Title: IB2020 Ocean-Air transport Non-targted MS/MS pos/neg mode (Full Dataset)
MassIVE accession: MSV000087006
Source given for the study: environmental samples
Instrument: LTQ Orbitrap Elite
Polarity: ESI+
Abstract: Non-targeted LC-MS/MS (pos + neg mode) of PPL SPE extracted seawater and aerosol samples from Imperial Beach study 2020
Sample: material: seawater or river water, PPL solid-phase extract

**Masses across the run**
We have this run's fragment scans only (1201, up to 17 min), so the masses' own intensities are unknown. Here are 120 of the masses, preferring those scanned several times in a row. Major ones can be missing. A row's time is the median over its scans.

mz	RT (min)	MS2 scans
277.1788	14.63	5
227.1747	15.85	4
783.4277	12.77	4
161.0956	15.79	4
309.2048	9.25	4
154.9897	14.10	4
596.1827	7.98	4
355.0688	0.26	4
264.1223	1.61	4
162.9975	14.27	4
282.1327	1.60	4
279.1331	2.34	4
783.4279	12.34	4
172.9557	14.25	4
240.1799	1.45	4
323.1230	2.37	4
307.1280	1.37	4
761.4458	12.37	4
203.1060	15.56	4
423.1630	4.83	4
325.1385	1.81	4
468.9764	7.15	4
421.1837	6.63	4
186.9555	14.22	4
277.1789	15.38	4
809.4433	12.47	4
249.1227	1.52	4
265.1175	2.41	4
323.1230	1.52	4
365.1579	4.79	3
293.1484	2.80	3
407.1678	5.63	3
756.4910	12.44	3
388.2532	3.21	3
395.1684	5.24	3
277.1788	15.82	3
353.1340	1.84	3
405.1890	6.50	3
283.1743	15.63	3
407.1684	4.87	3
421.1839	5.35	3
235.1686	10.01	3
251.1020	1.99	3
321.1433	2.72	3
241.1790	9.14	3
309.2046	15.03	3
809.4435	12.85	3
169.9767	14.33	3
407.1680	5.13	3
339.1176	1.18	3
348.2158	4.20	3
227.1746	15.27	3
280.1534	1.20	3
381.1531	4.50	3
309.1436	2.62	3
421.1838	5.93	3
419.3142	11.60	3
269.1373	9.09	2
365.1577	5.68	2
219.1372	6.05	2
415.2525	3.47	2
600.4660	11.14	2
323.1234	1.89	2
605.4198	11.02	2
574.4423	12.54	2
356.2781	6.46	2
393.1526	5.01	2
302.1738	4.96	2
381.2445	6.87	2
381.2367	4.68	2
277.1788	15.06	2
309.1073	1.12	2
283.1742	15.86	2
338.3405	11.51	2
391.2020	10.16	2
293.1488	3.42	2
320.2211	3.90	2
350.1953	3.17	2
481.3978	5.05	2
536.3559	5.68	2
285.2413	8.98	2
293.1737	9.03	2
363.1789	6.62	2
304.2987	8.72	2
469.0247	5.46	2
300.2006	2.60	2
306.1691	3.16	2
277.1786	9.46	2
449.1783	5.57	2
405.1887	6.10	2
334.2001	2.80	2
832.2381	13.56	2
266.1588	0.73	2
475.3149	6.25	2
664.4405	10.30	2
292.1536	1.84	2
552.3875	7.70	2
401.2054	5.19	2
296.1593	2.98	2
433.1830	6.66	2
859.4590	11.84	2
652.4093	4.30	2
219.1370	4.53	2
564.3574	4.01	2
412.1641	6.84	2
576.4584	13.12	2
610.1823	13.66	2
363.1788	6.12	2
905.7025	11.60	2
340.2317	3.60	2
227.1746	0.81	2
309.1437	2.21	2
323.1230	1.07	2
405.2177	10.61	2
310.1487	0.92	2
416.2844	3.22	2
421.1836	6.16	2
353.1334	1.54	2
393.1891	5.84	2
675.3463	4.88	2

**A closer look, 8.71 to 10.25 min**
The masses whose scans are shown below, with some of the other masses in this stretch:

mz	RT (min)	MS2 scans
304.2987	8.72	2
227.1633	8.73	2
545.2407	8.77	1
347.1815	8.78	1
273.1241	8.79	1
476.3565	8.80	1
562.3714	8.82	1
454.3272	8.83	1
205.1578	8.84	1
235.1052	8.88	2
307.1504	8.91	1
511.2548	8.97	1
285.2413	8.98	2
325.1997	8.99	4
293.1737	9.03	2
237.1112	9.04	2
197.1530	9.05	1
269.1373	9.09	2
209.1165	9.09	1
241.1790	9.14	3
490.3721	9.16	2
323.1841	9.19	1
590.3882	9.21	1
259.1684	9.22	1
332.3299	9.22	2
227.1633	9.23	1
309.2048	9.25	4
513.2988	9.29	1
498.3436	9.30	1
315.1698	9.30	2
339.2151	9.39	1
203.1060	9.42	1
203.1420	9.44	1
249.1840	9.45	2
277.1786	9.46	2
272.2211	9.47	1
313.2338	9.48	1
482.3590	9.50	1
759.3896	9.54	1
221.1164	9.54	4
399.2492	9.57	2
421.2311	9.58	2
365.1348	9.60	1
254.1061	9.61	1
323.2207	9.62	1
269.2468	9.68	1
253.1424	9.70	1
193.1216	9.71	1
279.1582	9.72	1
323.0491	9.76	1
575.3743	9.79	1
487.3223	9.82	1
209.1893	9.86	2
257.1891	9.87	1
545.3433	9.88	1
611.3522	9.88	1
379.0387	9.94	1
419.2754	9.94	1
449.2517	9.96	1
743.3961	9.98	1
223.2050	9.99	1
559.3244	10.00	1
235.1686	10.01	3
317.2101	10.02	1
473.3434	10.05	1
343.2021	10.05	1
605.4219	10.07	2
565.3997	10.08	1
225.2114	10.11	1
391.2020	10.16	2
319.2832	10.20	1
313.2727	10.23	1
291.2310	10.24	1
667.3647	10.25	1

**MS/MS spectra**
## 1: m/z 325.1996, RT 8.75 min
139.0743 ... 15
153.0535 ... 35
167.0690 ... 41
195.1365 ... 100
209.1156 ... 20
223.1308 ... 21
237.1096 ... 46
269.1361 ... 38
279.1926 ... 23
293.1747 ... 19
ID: Ion C18H29O5+, likely [M+H]+ of C18H28O5; structure open. This scan alone may not settle the call.
Fragment ions: 279.1926 C17H27O3+ loss of CH2O2; 269.1361 C14H21O5+ loss of C4H8; 237.1096 C13H17O4+ loss of C5H12O; 223.1308 C13H19O3+; 209.1156 C12H17O3+; 195.1365 C12H19O2+; 167.0690 C9H11O3+; 153.0535 C8H9O3+; 139.0743 C8H11O2+

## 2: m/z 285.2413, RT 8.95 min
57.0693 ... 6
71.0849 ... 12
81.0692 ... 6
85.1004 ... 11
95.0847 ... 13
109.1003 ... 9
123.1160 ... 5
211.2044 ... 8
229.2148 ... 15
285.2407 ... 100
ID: The ion is C17H33O3+.
Fragment ions: 285.2407 C17H33O3+ (precursor); 229.2148 C14H29O2+ loss of C3H4O; 211.2044 C14H27O+ loss of C3H6O2; 123.1160 C9H15+; 109.1003 C8H13+; 95.0847 C7H11+; 85.1004 C6H13+; 81.0692 C6H9+; 71.0849 C5H11+; 57.0693 C4H9+

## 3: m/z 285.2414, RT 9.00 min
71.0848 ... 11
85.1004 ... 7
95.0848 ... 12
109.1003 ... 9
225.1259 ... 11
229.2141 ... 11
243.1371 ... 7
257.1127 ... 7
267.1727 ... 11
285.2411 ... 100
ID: The ion is C17H33O3+. This scan alone may not settle the call.

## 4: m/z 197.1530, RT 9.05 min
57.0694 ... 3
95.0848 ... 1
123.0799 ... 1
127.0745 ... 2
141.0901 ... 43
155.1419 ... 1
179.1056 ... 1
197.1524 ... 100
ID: The ion is C12H21O2+.
Fragment ions: 197.1524 C12H21O2+ (precursor); 141.0901 C8H13O2+ loss of C4H8; 57.0694 C4H9+

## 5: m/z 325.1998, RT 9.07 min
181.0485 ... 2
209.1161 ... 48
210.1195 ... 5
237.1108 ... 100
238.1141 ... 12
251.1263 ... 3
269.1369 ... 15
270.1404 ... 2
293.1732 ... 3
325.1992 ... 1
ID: Ion C18H29O5+, likely [M+H]+ of C18H28O5; structure open.
Fragment ions: 325.1992 C18H29O5+ (precursor); 269.1369 C14H21O5+ loss of C4H8; 237.1108 C13H17O4+ loss of C5H12O; 209.1161 C12H17O3+

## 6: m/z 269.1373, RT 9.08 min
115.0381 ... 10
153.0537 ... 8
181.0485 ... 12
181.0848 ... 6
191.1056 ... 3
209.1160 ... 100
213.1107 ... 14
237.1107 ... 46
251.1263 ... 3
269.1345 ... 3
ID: The ion is C14H21O5+.
Fragment ions: 269.1345 C14H21O5+ (precursor); 237.1107 C13H17O4+ loss of CH4O; 213.1107 C11H17O4+ loss of C3H4O; 209.1160 C12H17O3+ loss of C2H4O2; 181.0848 C10H13O3+ loss of C4H8O2; 181.0485 C9H9O4+ loss of C5H12O; 153.0537 C8H9O3+; 115.0381 C5H7O3+

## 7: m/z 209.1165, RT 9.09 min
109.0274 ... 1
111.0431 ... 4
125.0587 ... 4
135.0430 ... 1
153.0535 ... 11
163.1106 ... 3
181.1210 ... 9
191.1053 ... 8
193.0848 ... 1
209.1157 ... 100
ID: The ion is C12H17O3+.
Fragment ions: 209.1157 C12H17O3+ (precursor); 193.0848 C11H13O3+ loss of CH4; 191.1053 C12H15O2+ loss of H2O; 181.1210 C11H17O2+ loss of CO; 163.1106 C11H15O+ loss of CH2O2; 153.0535 C8H9O3+ loss of C4H8; 135.0430 C8H7O2+ loss of C4H10O; 125.0587 C7H9O2+ loss of C5H8O; 111.0431 C6H7O2+ loss of C6H10O; 109.0274 C6H5O2+

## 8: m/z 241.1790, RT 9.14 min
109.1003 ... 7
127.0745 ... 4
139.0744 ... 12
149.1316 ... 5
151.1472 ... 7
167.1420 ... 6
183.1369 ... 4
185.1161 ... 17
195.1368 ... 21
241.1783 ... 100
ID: The ion is C14H25O3+.
Fragment ions: 241.1783 C14H25O3+ (precursor); 195.1368 C12H19O2+ loss of C2H6O; 185.1161 C10H17O3+ loss of C4H8; 183.1369 C11H19O2+ loss of C3H6O; 167.1420 C11H19O+ loss of C3H6O2; 151.1472 C11H19+ loss of C3H6O3; 149.1316 C11H17+ loss of C3H8O3; 139.0744 C8H11O2+; 127.0745 C7H11O2+; 109.1003 C8H13+

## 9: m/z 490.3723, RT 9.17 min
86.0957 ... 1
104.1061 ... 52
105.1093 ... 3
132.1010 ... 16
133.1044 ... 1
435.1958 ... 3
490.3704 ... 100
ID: [M+H]+ of C26H51NO7; probably LDGCC 16:0, CCCCCCCCCCCCCCCC(=O)OCC(O)COC(OCC[N+](C)(C)C)C(=O)[O-] or a near isomer.
Fragment ions: 490.3704 C26H52NO7+ (precursor); 132.1010 C6H14NO2+; 104.1061 C5H14NO+

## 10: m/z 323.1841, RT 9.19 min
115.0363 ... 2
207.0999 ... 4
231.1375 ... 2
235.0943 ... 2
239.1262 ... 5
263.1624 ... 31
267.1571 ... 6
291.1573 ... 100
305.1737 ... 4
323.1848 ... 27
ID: Ion C18H27O5+, likely [M+H]+ of C18H26O5; structure open.
Fragment ions: 323.1848 C18H27O5+ (precursor); 291.1573 C17H23O4+ loss of CH4O; 267.1571 C15H23O4+ loss of C3H4O; 263.1624 C16H23O3+ loss of C2H4O2; 239.1262 C13H19O4+ loss of C5H8O; 207.0999 C12H15O3+

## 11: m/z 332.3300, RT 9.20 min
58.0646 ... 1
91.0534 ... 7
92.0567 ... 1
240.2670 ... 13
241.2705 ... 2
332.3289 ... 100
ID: [M]+ of C23H42N: Benzyl-dimethyl-tetradecylammonium, CCCCCCCCCCCCCC[N+](C)(C)Cc1ccccc1, or an isomer much like it. Class: Benzene and substituted derivatives.
Fragment ions: 332.3289 C23H42N+ (precursor); 240.2670 C16H34N+ loss of C7H8; 91.0534 C7H7+; 58.0646 C3H8N+

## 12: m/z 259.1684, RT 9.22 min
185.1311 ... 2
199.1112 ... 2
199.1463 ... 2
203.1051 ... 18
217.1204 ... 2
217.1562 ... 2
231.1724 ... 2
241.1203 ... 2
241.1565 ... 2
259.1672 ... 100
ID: The ion is C17H23O2+.
Fragment ions: 259.1672 C17H23O2+ (precursor); 241.1565 C17H21O+ loss of H2O; 231.1724 C16H23O+ loss of CO; 217.1562 C15H21O+ loss of C2H2O; 217.1204 C14H17O2+ loss of C3H6; 203.1051 C13H15O2+ loss of C4H8; 199.1463 C15H19+ loss of C2H4O2; 199.1112 C14H15O+ loss of C3H8O; 185.1311 C14H17+ loss of C3H6O2

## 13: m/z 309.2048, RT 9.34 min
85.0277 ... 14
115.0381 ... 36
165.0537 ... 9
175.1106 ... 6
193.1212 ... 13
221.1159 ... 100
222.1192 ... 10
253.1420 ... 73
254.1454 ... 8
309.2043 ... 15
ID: Ion C18H29O4+, likely [M+H]+ of C18H28O4; structure open.
Fragment ions: 309.2043 C18H29O4+ (precursor); 253.1420 C14H21O4+ loss of C4H8; 221.1159 C13H17O3+ loss of C5H12O; 193.1212 C12H17O2+; 175.1106 C12H15O+; 165.0537 C9H9O3+; 115.0381 C5H7O3+; 85.0277 C4H5O2+

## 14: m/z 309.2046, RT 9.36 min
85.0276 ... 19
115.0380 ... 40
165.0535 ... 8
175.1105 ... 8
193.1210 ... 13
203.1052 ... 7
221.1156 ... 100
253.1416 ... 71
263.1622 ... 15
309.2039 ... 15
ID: The ion is C18H29O4+.
Fragment ions: 309.2039 C18H29O4+ (precursor); 263.1622 C16H23O3+ loss of C2H6O; 253.1416 C14H21O4+ loss of C4H8; 221.1156 C13H17O3+ loss of C5H12O; 193.1210 C12H17O2+; 175.1105 C12H15O+; 165.0535 C9H9O3+; 115.0380 C5H7O3+; 85.0276 C4H5O2+

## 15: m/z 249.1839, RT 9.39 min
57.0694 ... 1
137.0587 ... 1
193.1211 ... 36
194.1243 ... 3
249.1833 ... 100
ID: [M+H]+ of C16H24O2, probably 3',5'-Bis(tert-butyl)-4'-hydroxyacetophenone, CC(=O)c1cc(C(C)(C)C)c(O)c(C(C)(C)C)c1.
Candidates for C16H24O2 [M+H]+, with the chance of each: 3',5'-Bis(tert-butyl)-4'-hydroxyacetophenone, CC(=O)c1cc(C(C)(C)C)c(O)c(C(C)(C)C)c1, p=0.86; 1-(3,5-dibutyl-4-hydroxyphenyl)ethanone, CCCCc1cc(C(C)=O)cc(CCCC)c1O, p=0.04; not listed, p=0.10
Fragment ions: 249.1833 C16H25O2+ (precursor); 193.1211 C12H17O2+ (piece *c1cc(C(C)=O)cc(C(C)(C)C)c1O)

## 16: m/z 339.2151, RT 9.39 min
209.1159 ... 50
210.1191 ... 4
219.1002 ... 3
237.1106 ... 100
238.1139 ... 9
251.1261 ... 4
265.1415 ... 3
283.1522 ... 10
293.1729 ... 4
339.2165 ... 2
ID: Ion C19H31O5+, likely [M+H]+ of C19H30O5; structure open. Class: Carboxylic acids and derivatives.
Fragment ions: 339.2165 C19H31O5+ (precursor); 293.1729 C17H25O4+ loss of C2H6O; 283.1522 C15H23O5+ loss of C4H8; 251.1261 C14H19O4+ loss of C5H12O; 237.1106 C13H17O4+; 209.1159 C12H17O3+

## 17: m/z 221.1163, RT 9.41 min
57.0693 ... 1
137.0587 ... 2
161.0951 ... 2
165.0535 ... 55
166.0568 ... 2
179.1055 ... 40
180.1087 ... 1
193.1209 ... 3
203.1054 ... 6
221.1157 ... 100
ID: The ion is C13H17O3+.
Fragment ions: 221.1157 C13H17O3+ (precursor); 203.1054 C13H15O2+ loss of H2O; 193.1209 C12H17O2+ loss of CO; 179.1055 C11H15O2+ loss of C2H2O; 165.0535 C9H9O3+ loss of C4H8

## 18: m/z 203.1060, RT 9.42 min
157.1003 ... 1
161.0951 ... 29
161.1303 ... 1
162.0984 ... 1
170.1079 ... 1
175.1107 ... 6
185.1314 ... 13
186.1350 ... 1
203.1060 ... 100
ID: The ion is C13H15O2+.
Fragment ions: 203.1060 C13H15O2+ (precursor); 175.1107 C12H15O+ loss of CO; 161.0951 C11H13O+ loss of C2H2O; 157.1003 C12H13+ loss of CH2O2

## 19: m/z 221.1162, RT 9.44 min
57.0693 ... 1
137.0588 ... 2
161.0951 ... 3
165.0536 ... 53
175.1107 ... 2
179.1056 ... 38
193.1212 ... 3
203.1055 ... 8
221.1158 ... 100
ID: The ion is C13H17O3+.
Fragment ions: 221.1158 C13H17O3+ (precursor); 203.1055 C13H15O2+ loss of H2O; 193.1212 C12H17O2+ loss of CO; 179.1056 C11H15O2+ loss of C2H2O; 165.0536 C9H9O3+ loss of C4H8; 161.0951 C11H13O+ loss of C2H4O2

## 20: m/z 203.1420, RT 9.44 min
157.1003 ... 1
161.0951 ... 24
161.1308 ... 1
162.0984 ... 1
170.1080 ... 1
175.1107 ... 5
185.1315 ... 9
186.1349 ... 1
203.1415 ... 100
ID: The ion is C14H19O+.
Fragment ions: 203.1415 C14H19O+ (precursor); 185.1315 C14H17+ loss of H2O; 175.1107 C12H15O+ loss of C2H4; 161.0951 C11H13O+ loss of C3H6

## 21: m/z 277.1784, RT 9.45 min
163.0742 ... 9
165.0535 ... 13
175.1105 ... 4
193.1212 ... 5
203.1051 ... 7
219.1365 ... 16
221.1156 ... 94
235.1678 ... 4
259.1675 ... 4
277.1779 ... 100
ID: The ion is C17H25O3+.
Fragment ions: 277.1779 C17H25O3+ (precursor); 235.1678 C15H23O2+ loss of C2H2O; 221.1156 C13H17O3+ loss of C4H8; 219.1365 C14H19O2+ loss of C3H6O; 203.1051 C13H15O2+ loss of C4H10O; 193.1212 C12H17O2+ loss of C5H8O; 175.1105 C12H15O+; 165.0535 C9H9O3+; 163.0742 C10H11O2+

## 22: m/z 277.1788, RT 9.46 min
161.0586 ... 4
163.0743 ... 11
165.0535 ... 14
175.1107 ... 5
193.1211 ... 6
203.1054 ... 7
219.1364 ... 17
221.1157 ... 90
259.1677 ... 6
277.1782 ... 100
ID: Level 3: related to the [M+H]+ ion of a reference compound, CCCCCCCOC(=O)c1ccccc1C, with +C2H2O (+42.0106 Da). So [M+H]+ of C17H24O3. Treat the relationship as a lead only.
Fragment ions: 277.1782 C17H25O3+ (precursor); 221.1157 C13H17O3+ loss of C4H8; 219.1364 C14H19O2+ loss of C3H6O; 165.0535 C9H9O3+; 163.0743 C10H11O2+

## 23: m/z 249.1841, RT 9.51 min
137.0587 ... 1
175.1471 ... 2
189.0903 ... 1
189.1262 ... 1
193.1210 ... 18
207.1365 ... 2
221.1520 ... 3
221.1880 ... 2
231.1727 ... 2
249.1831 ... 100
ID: The ion is C16H25O2+.
Fragment ions: 249.1831 C16H25O2+ (precursor); 231.1727 C16H23O+ loss of H2O; 221.1880 C15H25O+ loss of CO; 221.1520 C14H21O2+ loss of C2H4; 207.1365 C13H19O2+ loss of C3H6; 193.1210 C12H17O2+ loss of C4H8; 189.1262 C13H17O+ loss of C3H8O; 175.1471 C13H19+ loss of C3H6O2; 137.0587 C8H9O2+

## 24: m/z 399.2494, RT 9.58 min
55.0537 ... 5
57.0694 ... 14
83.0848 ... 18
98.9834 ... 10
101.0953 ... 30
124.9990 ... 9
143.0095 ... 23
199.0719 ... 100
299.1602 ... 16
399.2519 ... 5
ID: Neutral formula C18H39O7P ([M+H]+); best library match Tri(butoxyethyl)phosphate, SMILES CCCCOCCOP(=O)(OCCOCCCC)OCCOCCCC. Class: Organic acids and derivatives > Organic phosphoric acids and derivatives.
Fragment ions: 399.2519 C18H40O7P+ (precursor); 299.1602 C12H28O6P+; 199.0719 C6H16O5P+; 143.0095 C2H8O5P+; 124.9990 C2H6O4P+; 101.0953 C6H13O+; 98.9834 H4O4P+; 83.0848 C6H11+; 57.0694 C4H9+

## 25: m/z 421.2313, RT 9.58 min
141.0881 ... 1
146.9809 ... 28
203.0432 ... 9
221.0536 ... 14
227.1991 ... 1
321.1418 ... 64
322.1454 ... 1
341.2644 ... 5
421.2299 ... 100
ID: Elutes with scan 24, and the two masses fit one molecule, C18H39O7P, as [M+H]+ there and [M+Na]+ here. So this ion is probably C18H39NaO7P+.
Candidates for C18H39O7P [M+Na]+, with the chance of each: Tri(butoxyethyl)phosphate, CCCCOCCOP(=O)(OCCOCCCC)OCCOCCCC, p=0.17; not listed, p=0.83
Fragment ions: 421.2299 C18H39NaO7P+ (precursor); 341.2644 C18H38NaO4+ loss of HPO3; 321.1418 C12H27NaO6P+; 221.0536 C6H15NaO5P+; 203.0432 C6H13NaO4P+; 146.9809 C2H5NaO4P+

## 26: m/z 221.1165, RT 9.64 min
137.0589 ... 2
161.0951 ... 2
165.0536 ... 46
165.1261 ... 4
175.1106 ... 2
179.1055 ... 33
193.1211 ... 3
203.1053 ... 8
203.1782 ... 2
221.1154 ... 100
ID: The ion is C13H17O3+.
Fragment ions: 221.1154 C13H17O3+ (precursor); 203.1053 C13H15O2+ loss of H2O; 193.1211 C12H17O2+ loss of CO; 179.1055 C11H15O2+ loss of C2H2O; 175.1106 C12H15O+ loss of CH2O2; 165.1261 C11H17O+ loss of C2O2; 165.0536 C9H9O3+ loss of C4H8; 161.0951 C11H13O+ loss of C2H4O2; 137.0589 C8H9O2+ loss of C5H8O

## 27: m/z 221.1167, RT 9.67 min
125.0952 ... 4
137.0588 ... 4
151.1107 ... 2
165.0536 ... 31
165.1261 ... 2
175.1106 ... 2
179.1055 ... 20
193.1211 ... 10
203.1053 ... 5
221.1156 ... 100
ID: The ion is C13H17O3+.
Fragment ions: 221.1156 C13H17O3+ (precursor); 203.1053 C13H15O2+ loss of H2O; 193.1211 C12H17O2+ loss of CO; 179.1055 C11H15O2+ loss of C2H2O; 175.1106 C12H15O+ loss of CH2O2; 165.1261 C11H17O+ loss of C2O2; 165.0536 C9H9O3+ loss of C4H8; 151.1107 C10H15O+ loss of C3H2O2; 137.0588 C8H9O2+ loss of C5H8O; 125.0952 C8H13O+ loss of C5H4O2

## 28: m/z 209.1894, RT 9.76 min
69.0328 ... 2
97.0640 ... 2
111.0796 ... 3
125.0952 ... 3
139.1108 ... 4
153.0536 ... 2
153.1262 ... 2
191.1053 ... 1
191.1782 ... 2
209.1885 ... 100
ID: The ion is C14H25O+.
Fragment ions: 209.1885 C14H25O+ (precursor); 191.1782 C14H23+ loss of H2O; 153.1262 C10H17O+ loss of C4H8; 139.1108 C9H15O+ loss of C5H10; 125.0952 C8H13O+ loss of C6H12; 111.0796 C7H11O+ loss of C7H14; 97.0640 C6H9O+; 69.0328 C4H5O+

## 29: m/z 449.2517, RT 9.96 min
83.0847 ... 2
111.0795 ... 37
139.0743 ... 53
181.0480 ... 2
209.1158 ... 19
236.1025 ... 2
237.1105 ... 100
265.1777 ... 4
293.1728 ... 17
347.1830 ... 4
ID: The ion is C25H37O7+.
Fragment ions: 347.1830 C20H27O5+; 293.1728 C17H25O4+; 237.1105 C13H17O4+; 209.1158 C12H17O3+; 139.0743 C8H11O2+; 111.0795 C7H11O+

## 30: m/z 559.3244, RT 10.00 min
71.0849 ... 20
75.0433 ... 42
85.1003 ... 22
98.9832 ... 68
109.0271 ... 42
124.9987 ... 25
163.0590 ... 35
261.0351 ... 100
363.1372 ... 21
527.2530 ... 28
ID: Low-mass fragments fit 163.0590 C6H11O5+, 109.0271 C6H5O2+, 85.1003 C6H13+, 75.0433 C3H7O2+, 71.0849 C5H11+.

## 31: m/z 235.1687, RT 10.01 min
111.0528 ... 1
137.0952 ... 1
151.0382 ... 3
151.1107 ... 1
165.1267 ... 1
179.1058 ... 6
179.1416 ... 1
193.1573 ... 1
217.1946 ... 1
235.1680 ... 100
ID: The ion is C15H23O2+.
Fragment ions: 235.1680 C15H23O2+ (precursor); 193.1573 C13H21O+ loss of C2H2O; 179.1416 C12H19O+ loss of C3H4O; 179.1058 C11H15O2+ loss of C4H8; 165.1267 C11H17O+ loss of C4H6O; 151.1107 C10H15O+ loss of C5H8O; 137.0952 C9H13O+ loss of C6H10O

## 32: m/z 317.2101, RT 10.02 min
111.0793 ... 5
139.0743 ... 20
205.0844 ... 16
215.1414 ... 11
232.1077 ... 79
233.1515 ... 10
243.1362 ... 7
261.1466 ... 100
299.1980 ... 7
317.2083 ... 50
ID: The ion is C20H29O3+.
Fragment ions: 317.2083 C20H29O3+ (precursor); 299.1980 C20H27O2+ loss of H2O; 261.1466 C16H21O3+ loss of C4H8; 243.1362 C16H19O2+ loss of C4H10O; 233.1515 C15H21O2+ loss of C5H8O; 232.1077 C14H16O3+•; 215.1414 C15H19O+; 205.0844 C12H13O3+; 139.0743 C8H11O2+; 111.0793 C7H11O+

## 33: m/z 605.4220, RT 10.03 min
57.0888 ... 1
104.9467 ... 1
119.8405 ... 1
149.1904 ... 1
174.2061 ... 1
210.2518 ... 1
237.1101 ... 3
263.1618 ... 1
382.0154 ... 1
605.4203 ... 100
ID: Ion formula probably C30H62NaO10+. Another ion of the same compound would help confirm this.

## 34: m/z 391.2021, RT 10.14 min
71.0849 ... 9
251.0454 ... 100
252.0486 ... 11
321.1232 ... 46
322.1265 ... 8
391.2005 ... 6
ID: Ion C22H32O4P+, likely [M+H]+ of C22H31O4P; structure open. Class: Organic phosphoric acids and derivatives.
Candidates for C22H31O4P [M+H]+, with the chance of each: bis[4-(2-methylbutan-2-yl)phenyl] hydrogen phosphate, CCC(C)(C)c1ccc(OP(=O)(O)Oc2ccc(C(C)(C)CC)cc2)cc1, p=0.21; Isodecyl diphenyl phosphate, CC(C)CCCCCCCOP(=O)(Oc1ccccc1)Oc1ccccc1, p=0.04; not listed, p=0.75
Fragment ions: 391.2005 C22H32O4P+ (precursor); 321.1232 C17H22O4P+ loss of C5H10; 251.0454 C12H12O4P+; 71.0849 C5H11+

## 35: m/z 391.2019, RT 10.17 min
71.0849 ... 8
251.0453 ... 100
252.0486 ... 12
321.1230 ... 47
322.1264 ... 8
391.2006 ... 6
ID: Ion C22H32O4P+, likely [M+H]+ of C22H31O4P; structure open. Class: Organic phosphoric acids and derivatives.
Candidates for C22H31O4P [M+H]+, with the chance of each: bis[4-(2-methylbutan-2-yl)phenyl] hydrogen phosphate, CCC(C)(C)c1ccc(OP(=O)(O)Oc2ccc(C(C)(C)CC)cc2)cc1, p=0.21; Isodecyl diphenyl phosphate, CC(C)CCCCCCCOP(=O)(Oc1ccccc1)Oc1ccccc1, p=0.04; not listed, p=0.75
Fragment ions: 391.2006 C22H32O4P+ (precursor); 321.1230 C17H22O4P+ loss of C5H10; 251.0453 C12H12O4P+; 71.0849 C5H11+

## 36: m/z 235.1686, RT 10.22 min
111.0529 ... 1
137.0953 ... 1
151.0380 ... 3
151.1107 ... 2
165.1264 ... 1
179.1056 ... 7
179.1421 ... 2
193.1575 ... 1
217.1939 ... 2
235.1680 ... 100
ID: [M+H]+ of C15H22O2; best candidate, uncertain: 3,5-Ditert-butyl-4-hydroxybenzaldehyde, CC(C)(C)c1cc(C=O)cc(C(C)(C)C)c1O. Class: Organooxygen compounds.
Candidates for C15H22O2 [M+H]+, with the chance of each: 3,5-Ditert-butyl-4-hydroxybenzaldehyde, CC(C)(C)c1cc(C=O)cc(C(C)(C)C)c1O, p=0.50; 3,5-Di-tert-butylsalicylaldehyde, CC(C)(C)c1cc(C=O)c(O)c(C(C)(C)C)c1, p=0.08; not listed, p=0.42
Fragment ions: 235.1680 C15H23O2+ (precursor); 193.1575 C13H21O+ loss of C2H2O; 179.1421 C12H19O+ loss of C3H4O; 179.1056 C11H15O2+ loss of C4H8; 165.1264 C11H17O+ loss of C4H6O; 151.1107 C10H15O+ loss of C5H8O; 137.0953 C9H13O+ loss of C6H10O

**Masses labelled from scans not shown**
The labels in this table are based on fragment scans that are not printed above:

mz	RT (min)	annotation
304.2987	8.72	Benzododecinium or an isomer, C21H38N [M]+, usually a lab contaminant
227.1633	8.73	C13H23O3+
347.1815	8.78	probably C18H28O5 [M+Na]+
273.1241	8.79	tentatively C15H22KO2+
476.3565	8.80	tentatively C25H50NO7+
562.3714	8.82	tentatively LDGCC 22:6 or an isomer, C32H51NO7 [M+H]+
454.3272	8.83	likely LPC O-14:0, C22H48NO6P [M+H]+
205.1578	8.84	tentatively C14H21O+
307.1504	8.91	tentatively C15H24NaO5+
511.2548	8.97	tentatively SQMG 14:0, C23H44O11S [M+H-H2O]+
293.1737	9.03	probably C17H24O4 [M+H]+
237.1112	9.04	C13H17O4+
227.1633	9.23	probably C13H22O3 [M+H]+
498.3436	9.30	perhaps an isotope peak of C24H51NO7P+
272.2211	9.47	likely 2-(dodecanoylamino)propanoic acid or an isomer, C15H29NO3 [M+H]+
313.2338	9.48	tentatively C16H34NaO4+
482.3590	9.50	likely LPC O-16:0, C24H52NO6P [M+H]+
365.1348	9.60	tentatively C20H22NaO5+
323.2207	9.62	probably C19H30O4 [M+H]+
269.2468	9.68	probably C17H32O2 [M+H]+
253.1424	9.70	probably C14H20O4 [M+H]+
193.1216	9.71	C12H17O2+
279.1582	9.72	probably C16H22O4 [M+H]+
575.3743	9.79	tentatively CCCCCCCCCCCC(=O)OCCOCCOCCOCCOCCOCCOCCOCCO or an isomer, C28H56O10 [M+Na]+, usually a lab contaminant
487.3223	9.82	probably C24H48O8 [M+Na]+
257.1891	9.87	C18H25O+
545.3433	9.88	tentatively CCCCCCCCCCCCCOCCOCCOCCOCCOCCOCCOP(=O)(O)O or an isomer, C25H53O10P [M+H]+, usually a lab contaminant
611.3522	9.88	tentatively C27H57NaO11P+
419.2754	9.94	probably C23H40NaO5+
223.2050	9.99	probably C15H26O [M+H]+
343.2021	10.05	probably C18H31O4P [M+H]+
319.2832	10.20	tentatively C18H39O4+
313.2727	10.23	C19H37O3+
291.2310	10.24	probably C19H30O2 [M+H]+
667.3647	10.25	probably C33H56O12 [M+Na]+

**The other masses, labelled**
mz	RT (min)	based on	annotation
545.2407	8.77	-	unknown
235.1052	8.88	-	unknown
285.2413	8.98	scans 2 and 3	C17H33O3+
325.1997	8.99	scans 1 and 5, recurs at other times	probably C18H28O5 [M+H]+ (perhaps background, or a peak's tail)
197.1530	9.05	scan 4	C12H21O2+
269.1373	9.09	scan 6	C14H21O5+
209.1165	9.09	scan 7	C12H17O3+
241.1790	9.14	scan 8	C14H25O3+
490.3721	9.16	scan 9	likely LDGCC 16:0 or an isomer, C26H51NO7 [M+H]+
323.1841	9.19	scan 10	probably C18H26O5 [M+H]+
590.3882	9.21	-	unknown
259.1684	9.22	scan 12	C17H23O2+
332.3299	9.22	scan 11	Benzyl-dimethyl-tetradecylammonium or an isomer, C23H42N [M]+, usually a lab contaminant
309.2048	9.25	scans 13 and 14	probably C18H28O4 [M+H]+
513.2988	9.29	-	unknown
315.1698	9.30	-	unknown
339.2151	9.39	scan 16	probably C19H30O5 [M+H]+
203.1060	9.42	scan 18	C13H15O2+
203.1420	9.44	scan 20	C14H19O+
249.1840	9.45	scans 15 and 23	likely 3',5'-Bis(tert-butyl)-4'-hydroxyacetophenone, C16H24O2 [M+H]+, usually a lab contaminant
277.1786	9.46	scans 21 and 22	probably C17H24O3 [M+H]+
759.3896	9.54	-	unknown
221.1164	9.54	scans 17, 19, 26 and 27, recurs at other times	C13H17O3+ (perhaps background, or a peak's tail)
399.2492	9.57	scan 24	putatively Tri(butoxyethyl)phosphate, C18H39O7P [M+H]+, usually a lab contaminant
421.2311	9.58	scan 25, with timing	probably [M+Na]+ of the molecule that gives 399.2492 (putatively Tri(butoxyethyl)phosphate), usually a lab contaminant
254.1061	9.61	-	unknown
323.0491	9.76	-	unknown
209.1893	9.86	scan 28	C14H25O+
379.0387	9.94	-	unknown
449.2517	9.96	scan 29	C25H37O7+
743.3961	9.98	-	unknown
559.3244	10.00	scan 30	unknown
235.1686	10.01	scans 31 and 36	tentatively 3,5-Ditert-butyl-4-hydroxybenzaldehyde, C15H22O2 [M+H]+, usually a lab contaminant
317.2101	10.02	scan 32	C20H29O3+
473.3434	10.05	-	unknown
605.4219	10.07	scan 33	tentatively C30H62NaO10+
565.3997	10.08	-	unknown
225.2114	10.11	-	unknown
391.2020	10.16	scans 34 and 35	probably C22H31O4P [M+H]+

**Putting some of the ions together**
- At 9.57 min, 2 masses probably come from one molecule, putatively Tri(butoxyethyl)phosphate (C18H39O7P), usually a lab contaminant: 399.2492 [M+H]+ and 421.2311 [M+Na]+.